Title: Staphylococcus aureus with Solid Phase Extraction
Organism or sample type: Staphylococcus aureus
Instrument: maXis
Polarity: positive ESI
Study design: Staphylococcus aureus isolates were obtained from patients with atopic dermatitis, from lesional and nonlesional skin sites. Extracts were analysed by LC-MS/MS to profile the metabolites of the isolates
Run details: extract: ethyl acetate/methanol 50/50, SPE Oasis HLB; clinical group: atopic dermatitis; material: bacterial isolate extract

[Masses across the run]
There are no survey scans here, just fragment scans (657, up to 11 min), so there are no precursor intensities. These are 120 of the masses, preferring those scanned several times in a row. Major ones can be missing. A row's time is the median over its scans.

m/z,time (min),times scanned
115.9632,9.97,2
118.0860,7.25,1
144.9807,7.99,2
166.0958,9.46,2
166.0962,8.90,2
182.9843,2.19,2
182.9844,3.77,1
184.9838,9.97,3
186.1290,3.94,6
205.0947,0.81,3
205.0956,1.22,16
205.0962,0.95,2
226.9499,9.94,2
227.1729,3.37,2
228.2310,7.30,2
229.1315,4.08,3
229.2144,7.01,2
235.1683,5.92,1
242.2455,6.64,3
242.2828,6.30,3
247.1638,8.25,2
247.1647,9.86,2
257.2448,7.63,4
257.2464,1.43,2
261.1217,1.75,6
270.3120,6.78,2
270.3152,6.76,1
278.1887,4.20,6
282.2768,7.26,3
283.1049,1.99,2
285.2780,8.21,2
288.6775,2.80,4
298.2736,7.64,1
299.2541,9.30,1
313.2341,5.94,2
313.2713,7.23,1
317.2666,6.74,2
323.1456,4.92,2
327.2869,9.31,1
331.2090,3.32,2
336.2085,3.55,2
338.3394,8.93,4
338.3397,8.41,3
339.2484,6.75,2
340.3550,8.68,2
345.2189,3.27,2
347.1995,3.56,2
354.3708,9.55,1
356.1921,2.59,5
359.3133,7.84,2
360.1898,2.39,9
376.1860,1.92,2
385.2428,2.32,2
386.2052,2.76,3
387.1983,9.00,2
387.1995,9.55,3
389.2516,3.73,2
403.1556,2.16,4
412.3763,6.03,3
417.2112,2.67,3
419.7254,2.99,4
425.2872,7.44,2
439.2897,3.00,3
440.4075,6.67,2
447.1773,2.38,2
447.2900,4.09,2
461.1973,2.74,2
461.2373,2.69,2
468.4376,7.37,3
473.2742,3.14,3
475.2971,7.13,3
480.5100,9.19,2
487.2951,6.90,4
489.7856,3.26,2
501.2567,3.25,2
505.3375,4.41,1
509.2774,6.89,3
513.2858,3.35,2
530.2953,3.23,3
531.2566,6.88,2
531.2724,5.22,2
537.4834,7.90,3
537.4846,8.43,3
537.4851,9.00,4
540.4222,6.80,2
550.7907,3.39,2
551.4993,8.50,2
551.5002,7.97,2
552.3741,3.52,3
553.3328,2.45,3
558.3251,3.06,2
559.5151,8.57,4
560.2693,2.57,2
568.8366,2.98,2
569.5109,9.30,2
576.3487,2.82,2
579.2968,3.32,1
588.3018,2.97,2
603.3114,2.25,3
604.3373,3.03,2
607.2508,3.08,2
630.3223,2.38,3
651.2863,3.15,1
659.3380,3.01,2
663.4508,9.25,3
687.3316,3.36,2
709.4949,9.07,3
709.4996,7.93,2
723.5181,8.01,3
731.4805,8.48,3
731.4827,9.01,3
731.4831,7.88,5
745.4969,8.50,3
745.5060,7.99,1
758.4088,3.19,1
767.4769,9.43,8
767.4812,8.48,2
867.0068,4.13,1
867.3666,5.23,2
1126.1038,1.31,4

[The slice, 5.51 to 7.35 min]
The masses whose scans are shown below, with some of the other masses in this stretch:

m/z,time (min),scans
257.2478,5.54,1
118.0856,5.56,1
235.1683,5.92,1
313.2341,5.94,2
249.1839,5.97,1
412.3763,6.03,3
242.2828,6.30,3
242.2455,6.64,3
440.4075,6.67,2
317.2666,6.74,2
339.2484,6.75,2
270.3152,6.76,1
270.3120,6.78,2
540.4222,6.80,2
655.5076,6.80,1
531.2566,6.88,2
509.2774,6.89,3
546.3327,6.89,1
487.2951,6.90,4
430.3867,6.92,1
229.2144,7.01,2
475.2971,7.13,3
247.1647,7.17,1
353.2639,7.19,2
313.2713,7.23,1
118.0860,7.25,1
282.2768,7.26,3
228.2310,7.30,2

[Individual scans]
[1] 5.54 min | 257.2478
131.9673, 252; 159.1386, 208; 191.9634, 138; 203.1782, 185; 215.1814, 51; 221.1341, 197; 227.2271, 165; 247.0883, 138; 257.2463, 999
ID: Tentative composition C16H33O2+. This scan alone may not settle the call.

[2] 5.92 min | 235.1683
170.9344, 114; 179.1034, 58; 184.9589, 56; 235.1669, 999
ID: Tentative composition C15H23O2+. This scan alone may not settle the call.

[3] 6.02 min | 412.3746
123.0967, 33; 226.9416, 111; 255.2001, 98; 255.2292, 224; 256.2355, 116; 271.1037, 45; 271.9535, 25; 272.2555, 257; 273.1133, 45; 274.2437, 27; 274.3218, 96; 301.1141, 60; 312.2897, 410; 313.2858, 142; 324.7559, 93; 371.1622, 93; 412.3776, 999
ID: Ion C25H50NO3+, likely [M+H]+ of C25H49NO3; structure open. This scan alone may not settle the call.
Annotated peaks:
- 255.2292 C16H31O2+
- 272.2555 C16H34NO2+
- 312.2897 C19H38NO2+
- 313.2858 C23H37+
- 412.3776 precursor
Ranked candidates for C25H49NO3 [M+H]+:
- CCCCCCCCCCCCCC(=O)OCCN1C(C)(C)CC(O)CC1(C)C (in silico), p=18%
- other, p=82%

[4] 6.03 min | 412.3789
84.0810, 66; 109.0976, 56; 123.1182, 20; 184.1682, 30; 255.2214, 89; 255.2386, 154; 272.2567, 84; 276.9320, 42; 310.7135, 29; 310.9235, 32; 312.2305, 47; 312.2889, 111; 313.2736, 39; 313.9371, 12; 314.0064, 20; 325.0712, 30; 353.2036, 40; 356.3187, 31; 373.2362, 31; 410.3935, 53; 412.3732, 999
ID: Tentative composition C25H50NO3+. This scan alone may not settle the call.

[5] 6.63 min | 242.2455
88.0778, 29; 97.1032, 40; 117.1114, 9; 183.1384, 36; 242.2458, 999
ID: The ion is C15H32NO+. This scan alone may not settle the call.

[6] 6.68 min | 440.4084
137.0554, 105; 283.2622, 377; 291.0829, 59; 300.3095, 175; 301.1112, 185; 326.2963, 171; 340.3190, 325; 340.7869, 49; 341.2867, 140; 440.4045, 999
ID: Ion C27H54NO3+, likely [M+H]+ of C27H53NO3; structure open. This scan alone may not settle the call.
Annotated peaks:
- 283.2622 C18H35O2+
- 340.3190 C21H42NO2+
- 440.4045 precursor
Ranked candidates for C27H53NO3 [M+H]+:
- CCCCCCCCCCCCCCCC(=O)OCCN1C(C)(C)CC(O)CC1(C)C (in silico), p=18%
- other, p=82%

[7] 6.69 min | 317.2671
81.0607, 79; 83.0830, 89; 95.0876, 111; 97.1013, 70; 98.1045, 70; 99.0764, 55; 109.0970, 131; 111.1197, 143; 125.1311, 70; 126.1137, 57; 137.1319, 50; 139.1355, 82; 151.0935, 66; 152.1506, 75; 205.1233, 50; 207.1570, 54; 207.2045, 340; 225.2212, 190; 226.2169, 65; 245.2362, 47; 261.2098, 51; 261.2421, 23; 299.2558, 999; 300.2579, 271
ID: Ion C18H37O4+, likely [M+H]+ of C18H36O4; structure open. This scan alone may not settle the call.
Annotated peaks:
- 97.1013 C7H13+
- 125.1311 C9H17+
- 137.1319 C10H17+
- 207.1570 C10H23O4+
- 225.2212 C15H29O+ loss of C3H8O3
- 299.2558 C18H35O3+ loss of H2O

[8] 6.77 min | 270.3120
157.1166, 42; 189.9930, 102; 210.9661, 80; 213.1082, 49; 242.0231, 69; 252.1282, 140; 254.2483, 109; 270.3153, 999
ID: Tentative composition C18H40N+. This scan alone may not settle the call.

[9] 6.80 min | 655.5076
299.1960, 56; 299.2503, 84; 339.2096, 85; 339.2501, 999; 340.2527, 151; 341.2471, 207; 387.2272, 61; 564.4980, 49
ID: Elutes with scan 7, and the two masses fit one molecule, C18H36O4, as [M+H]+ there and [2M+Na]+ here. The ion is then C36H72NaO8+.

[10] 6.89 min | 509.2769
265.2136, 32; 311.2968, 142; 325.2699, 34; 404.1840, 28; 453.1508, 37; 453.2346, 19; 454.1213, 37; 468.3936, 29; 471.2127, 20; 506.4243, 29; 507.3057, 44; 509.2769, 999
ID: Tentative composition C29H43NaO4P+. Another ion of the same compound would help confirm this.

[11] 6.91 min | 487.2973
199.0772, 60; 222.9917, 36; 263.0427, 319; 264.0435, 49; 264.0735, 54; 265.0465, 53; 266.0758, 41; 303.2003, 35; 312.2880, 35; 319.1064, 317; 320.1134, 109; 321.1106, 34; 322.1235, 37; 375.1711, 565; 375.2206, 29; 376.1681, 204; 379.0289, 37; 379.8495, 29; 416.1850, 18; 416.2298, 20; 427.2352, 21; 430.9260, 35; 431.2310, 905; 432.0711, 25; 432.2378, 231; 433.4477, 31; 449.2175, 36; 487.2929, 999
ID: Tentatively CC(C)(C)c1cc2c(c(C(C)(C)C)c1)OP(=O)(O)Oc1c(cc(C(C)(C)C)cc1C(C)(C)C)C2 (C29H43O4P, [M+H]+). Likely class: Organic phosphoric acids and derivatives.
Annotated peaks:
- 319.1064 C17H20O4P+
- 375.1711 C21H28O4P+
- 431.2310 C25H36O4P+ loss of C4H8
- 487.2929 precursor
Ranked candidates for C29H43O4P [M+H]+:
- CC(C)(C)c1cc2c(c(C(C)(C)C)c1)OP(=O)(O)Oc1c(cc(C(C)(C)C)cc1C(C)(C)C)C2, p=55%
- COP1(=O)Oc2c(cc(C(C)(C)C)cc2C(C)(C)C)-c2cc(C(C)(C)C)cc(C(C)(C)C)c2O1, p=3%
- CC(C)(C)c1cc(C(C)(C)C)c2cc1Cc1cc(c(C(C)(C)C)cc1C(C)(C)C)OP(=O)(O)O2, p=3%
- other, p=39%

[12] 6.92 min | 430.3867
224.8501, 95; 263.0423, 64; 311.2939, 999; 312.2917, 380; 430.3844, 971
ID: Tentative composition C25H52NO4+.
Annotated peaks:
- 311.2939 C20H39O2+
- 312.2917 C19H38NO2+
- 430.3844 precursor

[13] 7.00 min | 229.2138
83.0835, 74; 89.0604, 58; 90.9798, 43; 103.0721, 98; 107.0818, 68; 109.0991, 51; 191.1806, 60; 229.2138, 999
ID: Ion C14H29O2+, likely [M+H]+ of C14H28O2; structure open.

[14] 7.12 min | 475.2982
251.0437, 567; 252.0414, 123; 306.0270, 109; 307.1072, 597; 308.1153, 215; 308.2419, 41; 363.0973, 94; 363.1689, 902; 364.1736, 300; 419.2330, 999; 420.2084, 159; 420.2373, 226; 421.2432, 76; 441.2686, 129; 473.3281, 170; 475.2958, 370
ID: Ion C28H44O4P+, likely [M+H]+ of C28H43O4P; structure open.
Annotated peaks:
- 251.0437 C12H12O4P+
- 307.1072 C16H20O4P+
- 363.1689 C20H28O4P+
- 419.2330 C24H36O4P+ loss of C4H8
- 475.2958 precursor

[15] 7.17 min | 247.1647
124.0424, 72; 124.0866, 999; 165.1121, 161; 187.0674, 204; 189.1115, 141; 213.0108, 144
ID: Tentative composition C12H19N6+. This scan alone may not settle the call.
Annotated peaks:
- 124.0866 C6H10N3+
- 165.1121 C8H13N4+ loss of C4H6N2
- 189.1115 C10H13N4+ loss of C2H6N2

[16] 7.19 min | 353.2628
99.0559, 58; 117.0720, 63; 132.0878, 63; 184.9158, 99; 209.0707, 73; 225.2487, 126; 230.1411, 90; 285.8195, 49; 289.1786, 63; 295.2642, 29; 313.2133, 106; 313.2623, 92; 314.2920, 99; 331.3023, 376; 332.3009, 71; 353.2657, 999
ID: Tentative composition C19H38NaO4+. Another ion of the same compound would help confirm this.

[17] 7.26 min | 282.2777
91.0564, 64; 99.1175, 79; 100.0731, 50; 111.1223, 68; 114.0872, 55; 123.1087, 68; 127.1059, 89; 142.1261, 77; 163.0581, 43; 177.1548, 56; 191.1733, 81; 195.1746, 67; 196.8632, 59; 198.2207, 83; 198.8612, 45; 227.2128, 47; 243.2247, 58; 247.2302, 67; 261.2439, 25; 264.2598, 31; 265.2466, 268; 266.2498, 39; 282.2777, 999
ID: Tentative composition C18H36NO+.

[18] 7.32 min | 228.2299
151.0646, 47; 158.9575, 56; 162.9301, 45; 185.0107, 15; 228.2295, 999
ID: Tentative composition C14H30NO+. This scan alone may not settle the call.

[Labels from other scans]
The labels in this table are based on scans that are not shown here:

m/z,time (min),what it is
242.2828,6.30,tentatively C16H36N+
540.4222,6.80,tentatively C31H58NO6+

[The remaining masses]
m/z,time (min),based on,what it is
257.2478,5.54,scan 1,tentatively C16H33O2+
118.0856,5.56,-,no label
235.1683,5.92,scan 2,tentatively C15H23O2+
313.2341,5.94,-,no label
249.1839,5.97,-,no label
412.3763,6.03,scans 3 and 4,probably C25H49NO3 [M+H]+
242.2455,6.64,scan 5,probably C15H32NO+
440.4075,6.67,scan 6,probably C27H53NO3 [M+H]+
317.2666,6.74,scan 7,probably C18H36O4 [M+H]+
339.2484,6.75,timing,probably [M+Na]+ of the molecule that gives 317.2666 (C18H36O4)
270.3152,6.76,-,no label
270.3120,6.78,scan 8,tentatively C18H40N+
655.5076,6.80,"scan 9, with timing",probably [2M+Na]+ of the molecule that gives 317.2666 (C18H36O4)
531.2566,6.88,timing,"probably [M+2Na-H]+ of the molecule that gives 487.2951 (C29H43O4P), usually a lab contaminant"
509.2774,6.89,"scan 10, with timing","probably [M+Na]+ of the molecule that gives 487.2951 (C29H43O4P), usually a lab contaminant"
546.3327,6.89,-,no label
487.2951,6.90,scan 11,"tentatively CC(C)(C)c1cc2c(c(C(C)(C)C)c1)OP(=O)(O)Oc1c(cc(C(C)(C)C)cc1C(C)(C)C)C2, C29H43O4P [M+H]+, usually a lab contaminant"
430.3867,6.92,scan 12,tentatively C25H52NO4+
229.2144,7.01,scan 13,probably C14H28O2 [M+H]+
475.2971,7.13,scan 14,probably C28H43O4P [M+H]+
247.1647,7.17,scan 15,tentatively C12H19N6+
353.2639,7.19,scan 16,tentatively C19H38NaO4+
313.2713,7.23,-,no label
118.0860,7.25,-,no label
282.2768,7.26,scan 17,tentatively C18H36NO+
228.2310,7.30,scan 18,tentatively C14H30NO+

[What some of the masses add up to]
- At 6.74 min, 3 masses probably come from one molecule, C18H36O4: 317.2666 [M+H]+, 339.2484 [M+Na]+ and 655.5076 [2M+Na]+.
- At 6.90 min, 3 masses probably come from one molecule, tentatively CC(C)(C)c1cc2c(c(C(C)(C)C)c1)OP(=O)(O)Oc1c(cc(C(C)(C)C)cc1C(C)(C)C)C2 (C29H43O4P), usually a lab contaminant: 487.2951 [M+H]+, 509.2774 [M+Na]+ and 531.2566 [M+2Na-H]+.